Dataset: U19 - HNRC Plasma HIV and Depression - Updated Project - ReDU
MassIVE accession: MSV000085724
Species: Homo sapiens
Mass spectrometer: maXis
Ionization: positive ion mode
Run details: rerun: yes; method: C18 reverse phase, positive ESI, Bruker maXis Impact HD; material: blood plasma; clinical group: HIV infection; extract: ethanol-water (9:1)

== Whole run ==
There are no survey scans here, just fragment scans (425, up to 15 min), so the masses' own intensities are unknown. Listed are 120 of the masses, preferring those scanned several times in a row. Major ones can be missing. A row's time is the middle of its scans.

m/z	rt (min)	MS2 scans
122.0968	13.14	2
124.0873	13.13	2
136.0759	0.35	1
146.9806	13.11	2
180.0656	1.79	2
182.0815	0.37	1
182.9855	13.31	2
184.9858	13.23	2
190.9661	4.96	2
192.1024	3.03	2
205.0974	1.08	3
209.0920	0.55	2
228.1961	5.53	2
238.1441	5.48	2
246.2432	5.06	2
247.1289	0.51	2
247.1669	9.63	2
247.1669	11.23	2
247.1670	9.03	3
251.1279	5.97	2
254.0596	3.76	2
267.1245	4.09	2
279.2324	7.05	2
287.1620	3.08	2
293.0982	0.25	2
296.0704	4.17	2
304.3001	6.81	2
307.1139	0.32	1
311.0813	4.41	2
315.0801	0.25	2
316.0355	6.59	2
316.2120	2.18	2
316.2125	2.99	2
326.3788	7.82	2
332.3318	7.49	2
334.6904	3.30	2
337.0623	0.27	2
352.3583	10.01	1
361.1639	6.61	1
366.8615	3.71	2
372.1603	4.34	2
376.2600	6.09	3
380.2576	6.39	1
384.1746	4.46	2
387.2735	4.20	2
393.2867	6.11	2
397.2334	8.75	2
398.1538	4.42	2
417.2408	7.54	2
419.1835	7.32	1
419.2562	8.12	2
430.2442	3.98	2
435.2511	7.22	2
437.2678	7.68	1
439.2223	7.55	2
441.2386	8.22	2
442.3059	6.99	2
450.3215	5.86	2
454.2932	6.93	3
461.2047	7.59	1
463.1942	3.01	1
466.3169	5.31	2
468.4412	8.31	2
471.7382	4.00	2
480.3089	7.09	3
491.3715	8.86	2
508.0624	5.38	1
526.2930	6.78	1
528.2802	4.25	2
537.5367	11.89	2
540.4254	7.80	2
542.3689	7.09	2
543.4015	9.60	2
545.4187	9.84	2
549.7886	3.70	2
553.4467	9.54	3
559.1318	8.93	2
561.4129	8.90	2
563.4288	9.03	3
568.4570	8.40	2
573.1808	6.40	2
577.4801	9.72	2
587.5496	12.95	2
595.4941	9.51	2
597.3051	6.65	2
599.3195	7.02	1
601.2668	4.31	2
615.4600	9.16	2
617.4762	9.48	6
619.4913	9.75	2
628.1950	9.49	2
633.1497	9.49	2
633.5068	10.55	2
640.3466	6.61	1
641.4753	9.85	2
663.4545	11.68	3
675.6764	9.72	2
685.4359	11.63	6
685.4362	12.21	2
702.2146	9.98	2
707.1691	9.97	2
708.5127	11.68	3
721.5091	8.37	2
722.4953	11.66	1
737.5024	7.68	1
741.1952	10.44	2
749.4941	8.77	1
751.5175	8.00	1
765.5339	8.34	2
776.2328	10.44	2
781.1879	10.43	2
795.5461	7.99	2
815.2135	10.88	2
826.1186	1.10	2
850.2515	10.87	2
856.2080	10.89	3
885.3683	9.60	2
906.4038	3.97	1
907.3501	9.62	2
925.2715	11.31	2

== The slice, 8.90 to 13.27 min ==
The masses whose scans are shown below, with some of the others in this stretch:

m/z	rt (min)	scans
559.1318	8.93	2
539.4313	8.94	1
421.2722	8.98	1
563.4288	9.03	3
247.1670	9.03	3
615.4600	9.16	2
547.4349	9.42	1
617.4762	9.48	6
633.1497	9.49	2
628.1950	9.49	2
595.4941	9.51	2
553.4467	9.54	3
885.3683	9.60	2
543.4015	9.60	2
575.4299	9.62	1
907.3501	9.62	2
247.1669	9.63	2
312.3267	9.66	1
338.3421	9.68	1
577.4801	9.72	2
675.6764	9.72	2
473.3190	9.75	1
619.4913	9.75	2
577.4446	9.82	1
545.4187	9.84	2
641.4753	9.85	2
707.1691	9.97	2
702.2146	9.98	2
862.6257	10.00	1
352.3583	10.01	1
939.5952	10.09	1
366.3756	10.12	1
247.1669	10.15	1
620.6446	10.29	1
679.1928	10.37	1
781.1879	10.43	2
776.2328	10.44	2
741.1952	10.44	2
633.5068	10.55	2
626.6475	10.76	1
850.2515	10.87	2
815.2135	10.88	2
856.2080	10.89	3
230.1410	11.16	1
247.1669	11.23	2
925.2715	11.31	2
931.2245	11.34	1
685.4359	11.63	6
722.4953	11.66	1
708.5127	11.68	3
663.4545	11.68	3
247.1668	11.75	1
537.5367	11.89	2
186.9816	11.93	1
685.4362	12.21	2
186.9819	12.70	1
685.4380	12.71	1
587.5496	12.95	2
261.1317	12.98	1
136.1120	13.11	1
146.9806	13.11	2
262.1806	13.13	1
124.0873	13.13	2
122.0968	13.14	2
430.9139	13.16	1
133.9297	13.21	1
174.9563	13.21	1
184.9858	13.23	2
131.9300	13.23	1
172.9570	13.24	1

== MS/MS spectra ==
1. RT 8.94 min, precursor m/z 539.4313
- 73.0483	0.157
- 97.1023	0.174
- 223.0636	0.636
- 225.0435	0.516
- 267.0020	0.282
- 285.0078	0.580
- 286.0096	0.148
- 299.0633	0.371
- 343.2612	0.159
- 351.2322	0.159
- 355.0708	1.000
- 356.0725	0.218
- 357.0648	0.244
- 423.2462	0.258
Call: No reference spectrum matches. No formula scored well.

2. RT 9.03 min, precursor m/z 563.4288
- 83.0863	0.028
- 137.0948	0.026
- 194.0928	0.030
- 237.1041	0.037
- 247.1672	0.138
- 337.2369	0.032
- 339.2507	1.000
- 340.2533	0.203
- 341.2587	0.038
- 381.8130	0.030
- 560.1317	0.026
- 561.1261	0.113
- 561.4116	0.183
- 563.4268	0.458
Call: Ion formula probably C32H60NaO6+.
Peaks: 247.1672 = C14H24NaO2+; 339.2507 = C18H36NaO4+; 563.4268 = C32H60NaO6+ (precursor)

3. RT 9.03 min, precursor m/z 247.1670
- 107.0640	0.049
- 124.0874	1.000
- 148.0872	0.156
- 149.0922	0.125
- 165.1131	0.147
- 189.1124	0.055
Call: Ion formula probably C12H19N6+.
Peaks: 124.0874 = C6H10N3+; 148.0872 = C8H10N3+ loss of C4H9N3; 165.1131 = C8H13N4+ loss of C4H6N2

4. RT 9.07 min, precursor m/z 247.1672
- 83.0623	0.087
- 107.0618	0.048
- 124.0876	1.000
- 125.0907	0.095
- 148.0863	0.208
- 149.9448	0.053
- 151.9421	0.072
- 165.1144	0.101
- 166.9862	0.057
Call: Ion formula probably C12H19N6+. This scan alone may not settle the call.
Peaks: 124.0876 = C6H10N3+; 148.0863 = C8H10N3+ loss of C4H9N3; 165.1144 = C8H13N4+ loss of C4H6N2

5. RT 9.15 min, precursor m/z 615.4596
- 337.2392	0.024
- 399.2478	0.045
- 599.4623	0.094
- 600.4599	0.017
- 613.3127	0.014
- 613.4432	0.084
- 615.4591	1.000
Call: Ion formula probably C36H64NaO6+. This scan alone may not settle the call.

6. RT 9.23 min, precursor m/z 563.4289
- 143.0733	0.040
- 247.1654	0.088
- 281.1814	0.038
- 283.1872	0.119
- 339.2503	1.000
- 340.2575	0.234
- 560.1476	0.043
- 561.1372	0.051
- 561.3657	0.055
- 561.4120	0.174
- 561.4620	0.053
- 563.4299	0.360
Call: Ion formula probably C32H60NaO6+.
Peaks: 283.1872 = C14H28NaO4+; 339.2503 = C18H36NaO4+; 563.4299 = C32H60NaO6+ (precursor)

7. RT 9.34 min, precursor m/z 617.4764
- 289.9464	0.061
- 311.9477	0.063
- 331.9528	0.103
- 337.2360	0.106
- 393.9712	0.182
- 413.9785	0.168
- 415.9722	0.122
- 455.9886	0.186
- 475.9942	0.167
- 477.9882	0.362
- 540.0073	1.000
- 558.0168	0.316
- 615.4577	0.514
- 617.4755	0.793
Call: Ion formula probably C36H66NaO6+. This scan alone may not settle the call. Much of the strong signal is not assigned to this ion.

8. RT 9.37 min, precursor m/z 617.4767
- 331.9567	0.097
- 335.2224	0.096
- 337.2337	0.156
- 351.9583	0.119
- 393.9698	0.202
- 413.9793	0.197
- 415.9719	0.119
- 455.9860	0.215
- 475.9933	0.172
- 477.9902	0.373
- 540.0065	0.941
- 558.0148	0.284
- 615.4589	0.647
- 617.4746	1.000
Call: Ion formula probably C36H66NaO6+. This scan alone may not settle the call. Much of the strong signal is not assigned to this ion.

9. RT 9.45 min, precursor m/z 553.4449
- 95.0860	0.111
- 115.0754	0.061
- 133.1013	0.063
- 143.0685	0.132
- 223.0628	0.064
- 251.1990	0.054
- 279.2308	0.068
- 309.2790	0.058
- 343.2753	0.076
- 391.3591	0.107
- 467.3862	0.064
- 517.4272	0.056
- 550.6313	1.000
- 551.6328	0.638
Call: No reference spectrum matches. No formula scored well. By mass alone: 133.1013 C10H13+, 115.0754 C6H11O2+, 95.0860 C7H11+.

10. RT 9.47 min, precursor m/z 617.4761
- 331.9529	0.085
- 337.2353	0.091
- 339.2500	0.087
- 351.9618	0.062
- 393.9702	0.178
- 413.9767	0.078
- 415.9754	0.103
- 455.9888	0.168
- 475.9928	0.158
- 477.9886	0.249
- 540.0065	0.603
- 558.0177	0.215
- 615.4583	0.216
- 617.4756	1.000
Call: Ion formula probably C36H66NaO6+. This scan alone may not settle the call. Much of the strong signal is not assigned to this ion.

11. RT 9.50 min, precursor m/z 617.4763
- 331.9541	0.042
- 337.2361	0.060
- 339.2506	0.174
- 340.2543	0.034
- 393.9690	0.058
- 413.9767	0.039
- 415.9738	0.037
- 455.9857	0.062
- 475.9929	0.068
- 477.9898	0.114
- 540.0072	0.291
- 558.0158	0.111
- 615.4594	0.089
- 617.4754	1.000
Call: Ion formula probably C36H66NaO6+. This scan alone may not settle the call.

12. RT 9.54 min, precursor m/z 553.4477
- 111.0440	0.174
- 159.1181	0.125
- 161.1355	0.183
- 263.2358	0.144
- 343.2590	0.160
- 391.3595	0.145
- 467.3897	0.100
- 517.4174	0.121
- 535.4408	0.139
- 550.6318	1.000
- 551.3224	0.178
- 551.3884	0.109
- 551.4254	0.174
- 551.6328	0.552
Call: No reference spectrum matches. No formula scored well. By mass alone: 111.0440 C6H7O2+.

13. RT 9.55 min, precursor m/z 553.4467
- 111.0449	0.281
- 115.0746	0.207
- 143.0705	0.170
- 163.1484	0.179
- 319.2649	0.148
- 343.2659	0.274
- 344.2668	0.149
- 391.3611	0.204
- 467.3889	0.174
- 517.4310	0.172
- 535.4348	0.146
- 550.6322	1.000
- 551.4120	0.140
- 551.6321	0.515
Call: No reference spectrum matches. No formula scored well. Losses from the precursor: H2O to 535.4348. By mass alone: 163.1484 C12H19+, 143.0705 C7H11O3+, 111.0449 C6H7O2+.

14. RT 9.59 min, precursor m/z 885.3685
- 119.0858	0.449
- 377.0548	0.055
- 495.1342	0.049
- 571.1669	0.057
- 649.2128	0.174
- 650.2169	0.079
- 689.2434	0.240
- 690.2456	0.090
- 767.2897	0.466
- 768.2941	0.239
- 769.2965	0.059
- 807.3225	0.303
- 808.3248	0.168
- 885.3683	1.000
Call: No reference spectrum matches. No formula scored well. Losses from the precursor: C6H6 to 807.3225. By mass alone: 119.0858 C9H11+.

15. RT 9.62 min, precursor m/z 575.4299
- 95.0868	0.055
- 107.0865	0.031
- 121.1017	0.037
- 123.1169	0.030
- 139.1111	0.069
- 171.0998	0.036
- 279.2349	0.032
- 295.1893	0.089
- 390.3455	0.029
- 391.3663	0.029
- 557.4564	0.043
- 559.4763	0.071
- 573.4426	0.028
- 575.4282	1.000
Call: Ion formula probably C35H59O6+.

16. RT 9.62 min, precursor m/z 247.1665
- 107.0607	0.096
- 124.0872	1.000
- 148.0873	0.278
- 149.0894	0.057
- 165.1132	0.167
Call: Ion formula probably C12H19N6+.
Peaks: 107.0607 = C6H7N2+; 124.0872 = C6H10N3+; 148.0873 = C8H10N3+ loss of C4H9N3; 165.1132 = C8H13N4+ loss of C4H6N2

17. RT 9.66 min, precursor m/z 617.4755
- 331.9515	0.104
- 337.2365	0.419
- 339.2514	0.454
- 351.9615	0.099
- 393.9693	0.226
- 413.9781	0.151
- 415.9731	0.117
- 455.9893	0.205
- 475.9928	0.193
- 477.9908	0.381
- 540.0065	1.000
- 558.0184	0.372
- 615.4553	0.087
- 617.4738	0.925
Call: Ion formula probably C36H66NaO6+. This scan alone may not settle the call. Much of the strong signal is not assigned to this ion.

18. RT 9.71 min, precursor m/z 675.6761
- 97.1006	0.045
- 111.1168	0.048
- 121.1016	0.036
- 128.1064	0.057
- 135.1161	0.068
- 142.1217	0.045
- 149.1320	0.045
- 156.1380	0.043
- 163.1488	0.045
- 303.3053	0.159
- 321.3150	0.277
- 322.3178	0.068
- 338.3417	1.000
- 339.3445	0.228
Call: The ion is C44H87N2O2+. Class: Fatty Acyls.
Peaks: 97.1006 = C7H13+; 111.1168 = C8H15+; 128.1064 = C7H14NO+; 135.1161 = C10H15+; 149.1320 = C11H17+; 156.1380 = C9H18NO+; 163.1488 = C12H19+; 303.3053 = C22H39+; 321.3150 = C22H41O+; 338.3417 = C22H44NO+

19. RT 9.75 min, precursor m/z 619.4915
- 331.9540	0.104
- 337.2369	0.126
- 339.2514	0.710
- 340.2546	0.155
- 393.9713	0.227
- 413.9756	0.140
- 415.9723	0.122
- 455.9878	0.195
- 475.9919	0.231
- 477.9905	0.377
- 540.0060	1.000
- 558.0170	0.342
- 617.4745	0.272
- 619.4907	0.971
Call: Ion formula probably C36H68NaO6+. Another ion of the same compound would help confirm this. Much of the strong signal is not assigned to this ion.

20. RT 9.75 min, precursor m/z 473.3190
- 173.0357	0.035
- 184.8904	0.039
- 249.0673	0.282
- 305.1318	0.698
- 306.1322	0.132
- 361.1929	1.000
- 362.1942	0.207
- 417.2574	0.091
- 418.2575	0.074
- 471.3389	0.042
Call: Ion C29H46O3P+, likely [M+H]+ of C29H45O3P; structure open. Class: Benzene and substituted derivatives.
Structure candidates for C29H45O3P [M+H]+, most likely first: 0.25 CC(C)(C)c1ccc(OP(C)(=O)Oc2ccc(C(C)(C)C)cc2C(C)(C)C)c(C(C)(C)C)c1; 0.14 bis(2,4-ditert-butylphenyl) methyl phosphite, COP(Oc1ccc(C(C)(C)C)cc1C(C)(C)C)Oc1ccc(C(C)(C)C)cc1C(C)(C)C; 0.11 Cc1cc(C(C)(C)C)c(OP(O)Oc2ccc(C(C)(C)C)cc2C(C)(C)C)c(C(C)(C)C)c1; 0.50 none of these
Peaks: 249.0673 = C13H14O3P+; 305.1318 = C17H22O3P+; 361.1929 = C21H30O3P+; 417.2574 = C25H38O3P+ loss of C4H8

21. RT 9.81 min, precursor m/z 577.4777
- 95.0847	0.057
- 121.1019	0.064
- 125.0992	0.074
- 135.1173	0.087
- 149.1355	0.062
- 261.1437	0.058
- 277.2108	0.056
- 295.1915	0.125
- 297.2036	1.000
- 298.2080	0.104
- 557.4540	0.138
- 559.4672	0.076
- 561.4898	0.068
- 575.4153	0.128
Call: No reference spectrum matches. Tentative formulas, best first: C31H65N2O7+, score 0.59. If right, neutral C31H64N2O7, [M+H]+. If C31H65N2O7+: fragments: 559.4672 C31H63N2O6+, 297.2036 C12H29N2O6+, 295.1915 C17H27O4+, 261.1437 C11H21N2O5+, 135.1173 C10H15+, 121.1019 C9H13+, 95.0847 C7H11+.

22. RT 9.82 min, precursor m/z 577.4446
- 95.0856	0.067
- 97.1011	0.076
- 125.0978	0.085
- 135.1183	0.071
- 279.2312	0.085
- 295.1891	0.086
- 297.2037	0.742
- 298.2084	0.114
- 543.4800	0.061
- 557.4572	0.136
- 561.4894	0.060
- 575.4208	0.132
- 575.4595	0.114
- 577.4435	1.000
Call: Ion formula probably C35H61O6+. This scan alone may not settle the call.

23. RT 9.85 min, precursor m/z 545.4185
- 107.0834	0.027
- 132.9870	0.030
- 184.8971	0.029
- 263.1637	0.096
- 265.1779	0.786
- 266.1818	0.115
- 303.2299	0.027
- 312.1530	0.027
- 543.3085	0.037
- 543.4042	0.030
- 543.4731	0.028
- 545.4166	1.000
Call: Ion formula probably C32H58NaO5+.
Peaks: 263.1637 = C16H23O3+; 265.1779 = C14H26NaO3+; 545.4166 = C32H58NaO5+ (precursor)

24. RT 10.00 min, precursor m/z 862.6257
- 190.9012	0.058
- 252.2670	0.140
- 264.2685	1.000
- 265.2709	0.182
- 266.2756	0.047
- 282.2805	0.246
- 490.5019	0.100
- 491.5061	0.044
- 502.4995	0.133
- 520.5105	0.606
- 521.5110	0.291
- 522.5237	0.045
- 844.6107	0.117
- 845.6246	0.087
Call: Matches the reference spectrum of Hex2Cer 18:1;O2/16:0: C46H87NO13, ion [M+H]+. Double-bond positions are not determined. Class: dihexosylceramide.
Peaks: 264.2685 = C18H34N+; 282.2805 = C18H36NO+; 502.4995 = C34H64NO+; 520.5105 = C34H66NO2+; 522.5237 = C34H68NO2+

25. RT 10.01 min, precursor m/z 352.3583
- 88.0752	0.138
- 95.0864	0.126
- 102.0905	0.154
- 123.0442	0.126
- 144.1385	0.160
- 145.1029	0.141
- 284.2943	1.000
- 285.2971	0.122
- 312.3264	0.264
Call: Ion formula probably C23H46NO+. This scan alone may not settle the call.
Structure candidates for C23H45NO [M+H]+, most likely first: 0.10 N-cyclopentyloctadecanamide, CCCCCCCCCCCCCCCCCC(=O)NC1CCCC1; 0.90 none of these
Peaks: 88.0752 = C4H10NO+; 95.0864 = C7H11+; 102.0905 = C5H12NO+; 144.1385 = C8H18NO+; 284.2943 = C18H38NO+ loss of C5H8; 312.3264 = C20H42NO+ loss of C3H4

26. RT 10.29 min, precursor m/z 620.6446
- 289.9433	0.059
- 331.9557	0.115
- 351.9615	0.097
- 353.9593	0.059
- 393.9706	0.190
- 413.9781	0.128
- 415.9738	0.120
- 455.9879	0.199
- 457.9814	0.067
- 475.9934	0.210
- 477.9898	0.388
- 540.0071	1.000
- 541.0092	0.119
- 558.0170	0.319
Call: Likely inorganic or metal-containing ion. This scan alone may not settle the call.

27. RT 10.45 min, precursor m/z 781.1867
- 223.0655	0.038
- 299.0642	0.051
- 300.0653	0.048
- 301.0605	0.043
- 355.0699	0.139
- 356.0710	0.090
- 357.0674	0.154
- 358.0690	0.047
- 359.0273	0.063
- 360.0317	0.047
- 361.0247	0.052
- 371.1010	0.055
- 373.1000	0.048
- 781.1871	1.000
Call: Likely siloxane background ion. This scan alone may not settle the call.

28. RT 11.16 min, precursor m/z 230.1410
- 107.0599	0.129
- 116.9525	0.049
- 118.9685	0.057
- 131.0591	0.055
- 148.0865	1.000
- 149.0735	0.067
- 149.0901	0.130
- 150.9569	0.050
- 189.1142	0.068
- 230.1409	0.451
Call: Ion C12H16N5+, likely [M+H]+ of C12H15N5; structure open.
Structure candidates for C12H15N5 [M+H]+, most likely first: 0.32 Cc1cc(Nc2cc(C)nc(C)n2)nc(C)n1; 0.68 none of these
Peaks: 107.0599 = C6H7N2+; 148.0865 = C8H10N3+ loss of C4H6N2; 189.1142 = C10H13N4+ loss of C2H3N; 230.1409 = C12H16N5+ (precursor)

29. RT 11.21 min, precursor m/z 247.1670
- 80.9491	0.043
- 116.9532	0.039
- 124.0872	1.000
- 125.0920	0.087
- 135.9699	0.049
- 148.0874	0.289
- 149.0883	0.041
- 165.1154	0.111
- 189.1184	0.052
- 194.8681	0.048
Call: Appears at about the same time as scan 28, and together they fit one molecule, C12H15N5, as [M+H]+ there and [M+NH4]+ here. So this ion is probably C12H19N6+.
Peaks: 124.0872 = C6H10N3+; 148.0874 = C8H10N3+ loss of C4H9N3

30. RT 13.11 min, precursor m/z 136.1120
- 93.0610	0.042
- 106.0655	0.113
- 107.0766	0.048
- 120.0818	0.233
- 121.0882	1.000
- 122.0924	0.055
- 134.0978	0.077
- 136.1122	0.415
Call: The ion is C9H14N+. This scan alone may not settle the call.
Peaks: 106.0655 = C7H8N+ loss of C2H6; 120.0818 = C8H10N+ loss of CH4; 121.0882 = C8H11N+•; 136.1122 = C9H14N+ (precursor)

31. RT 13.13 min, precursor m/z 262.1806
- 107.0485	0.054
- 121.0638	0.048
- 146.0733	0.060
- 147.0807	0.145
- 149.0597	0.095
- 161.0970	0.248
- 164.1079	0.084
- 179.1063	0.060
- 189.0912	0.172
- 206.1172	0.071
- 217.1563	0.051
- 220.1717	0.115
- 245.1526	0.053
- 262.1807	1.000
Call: The ion is C16H24NO2+.
Peaks: 107.0485 = C7H7O+; 146.0733 = C10H10O+•; 147.0807 = C10H11O+; 149.0597 = C9H9O2+; 161.0970 = C11H13O+; 164.1079 = C10H14NO+ loss of C6H10O; 179.1063 = C11H15O2+ loss of C5H9N; 189.0912 = C12H13O2+ loss of C4H11N; 206.1172 = C12H16NO2+ loss of C4H8; 262.1807 = C16H24NO2+ (precursor)

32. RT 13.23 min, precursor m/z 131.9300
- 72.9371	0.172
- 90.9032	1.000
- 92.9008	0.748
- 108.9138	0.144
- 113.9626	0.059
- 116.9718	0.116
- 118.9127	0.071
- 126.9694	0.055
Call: Likely inorganic or metal-containing ion.

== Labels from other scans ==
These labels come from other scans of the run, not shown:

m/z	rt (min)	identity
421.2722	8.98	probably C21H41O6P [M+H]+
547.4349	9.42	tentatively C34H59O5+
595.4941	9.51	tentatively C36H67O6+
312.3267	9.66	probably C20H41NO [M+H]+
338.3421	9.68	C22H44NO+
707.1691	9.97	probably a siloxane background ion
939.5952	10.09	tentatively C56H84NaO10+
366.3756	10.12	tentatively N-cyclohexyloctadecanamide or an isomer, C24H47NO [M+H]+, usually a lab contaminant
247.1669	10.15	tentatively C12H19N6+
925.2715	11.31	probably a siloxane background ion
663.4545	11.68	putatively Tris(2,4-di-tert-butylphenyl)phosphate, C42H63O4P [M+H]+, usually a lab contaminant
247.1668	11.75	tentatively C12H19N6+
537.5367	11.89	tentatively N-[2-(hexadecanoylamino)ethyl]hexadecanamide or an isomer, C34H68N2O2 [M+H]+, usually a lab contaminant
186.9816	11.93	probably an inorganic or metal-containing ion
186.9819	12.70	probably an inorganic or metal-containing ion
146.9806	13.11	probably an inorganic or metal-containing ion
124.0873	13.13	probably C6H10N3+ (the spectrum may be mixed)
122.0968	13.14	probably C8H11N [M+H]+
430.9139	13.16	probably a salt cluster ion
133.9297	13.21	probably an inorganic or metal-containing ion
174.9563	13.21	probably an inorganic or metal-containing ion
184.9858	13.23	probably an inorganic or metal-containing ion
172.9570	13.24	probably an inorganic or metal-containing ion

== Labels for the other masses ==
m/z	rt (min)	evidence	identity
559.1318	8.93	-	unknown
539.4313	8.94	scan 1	unknown
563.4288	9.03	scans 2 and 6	tentatively C32H60NaO6+
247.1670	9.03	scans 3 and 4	tentatively C12H19N6+
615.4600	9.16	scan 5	tentatively C36H64NaO6+
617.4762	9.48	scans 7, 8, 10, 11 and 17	tentatively C36H66NaO6+ (the spectrum may be mixed)
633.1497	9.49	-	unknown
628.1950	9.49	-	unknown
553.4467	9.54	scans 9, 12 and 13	unknown
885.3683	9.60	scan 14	unknown
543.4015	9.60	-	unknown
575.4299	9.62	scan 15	tentatively C35H59O6+
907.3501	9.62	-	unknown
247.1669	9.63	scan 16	tentatively C12H19N6+
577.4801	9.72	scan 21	unknown
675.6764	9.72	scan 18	C44H87N2O2+
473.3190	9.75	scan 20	probably C29H45O3P [M+H]+
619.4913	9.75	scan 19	tentatively C36H68NaO6+ (the spectrum may be mixed)
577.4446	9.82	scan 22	tentatively C35H61O6+
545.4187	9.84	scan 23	tentatively C32H58NaO5+
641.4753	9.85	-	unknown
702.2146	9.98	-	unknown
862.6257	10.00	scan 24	putatively Hex2Cer 18:1;O2/16:0, C46H87NO13 [M+H]+
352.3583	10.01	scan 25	tentatively C23H46NO+
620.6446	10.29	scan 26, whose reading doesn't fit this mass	unknown
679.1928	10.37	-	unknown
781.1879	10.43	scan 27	probably a siloxane background ion
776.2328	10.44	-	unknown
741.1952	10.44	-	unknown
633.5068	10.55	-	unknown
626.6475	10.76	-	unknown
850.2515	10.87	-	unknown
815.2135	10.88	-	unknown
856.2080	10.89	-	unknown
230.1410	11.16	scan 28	probably C12H15N5 [M+H]+
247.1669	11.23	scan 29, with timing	probably [M+NH4]+ of the molecule that gives 230.1410 (C12H15N5)
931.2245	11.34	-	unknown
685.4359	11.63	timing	probably [M+Na]+ of the molecule that gives 663.4545 (putatively Tris(2,4-di-tert-butylphenyl)phosphate), usually a lab contaminant
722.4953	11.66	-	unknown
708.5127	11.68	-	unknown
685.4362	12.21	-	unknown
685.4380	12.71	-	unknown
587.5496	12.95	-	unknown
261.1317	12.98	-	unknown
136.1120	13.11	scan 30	probably C9H14N+
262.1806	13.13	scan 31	C16H24NO2+
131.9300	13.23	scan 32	probably an inorganic or metal-containing ion

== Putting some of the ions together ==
- At 11.16 min, 2 masses probably come from one molecule, C12H15N5: 230.1410 [M+H]+ and 247.1669 [M+NH4]+.
- At 11.68 min, 2 masses probably come from one molecule, putatively Tris(2,4-di-tert-butylphenyl)phosphate (C42H63O4P), usually a lab contaminant: 663.4545 [M+H]+ and 685.4359 [M+Na]+.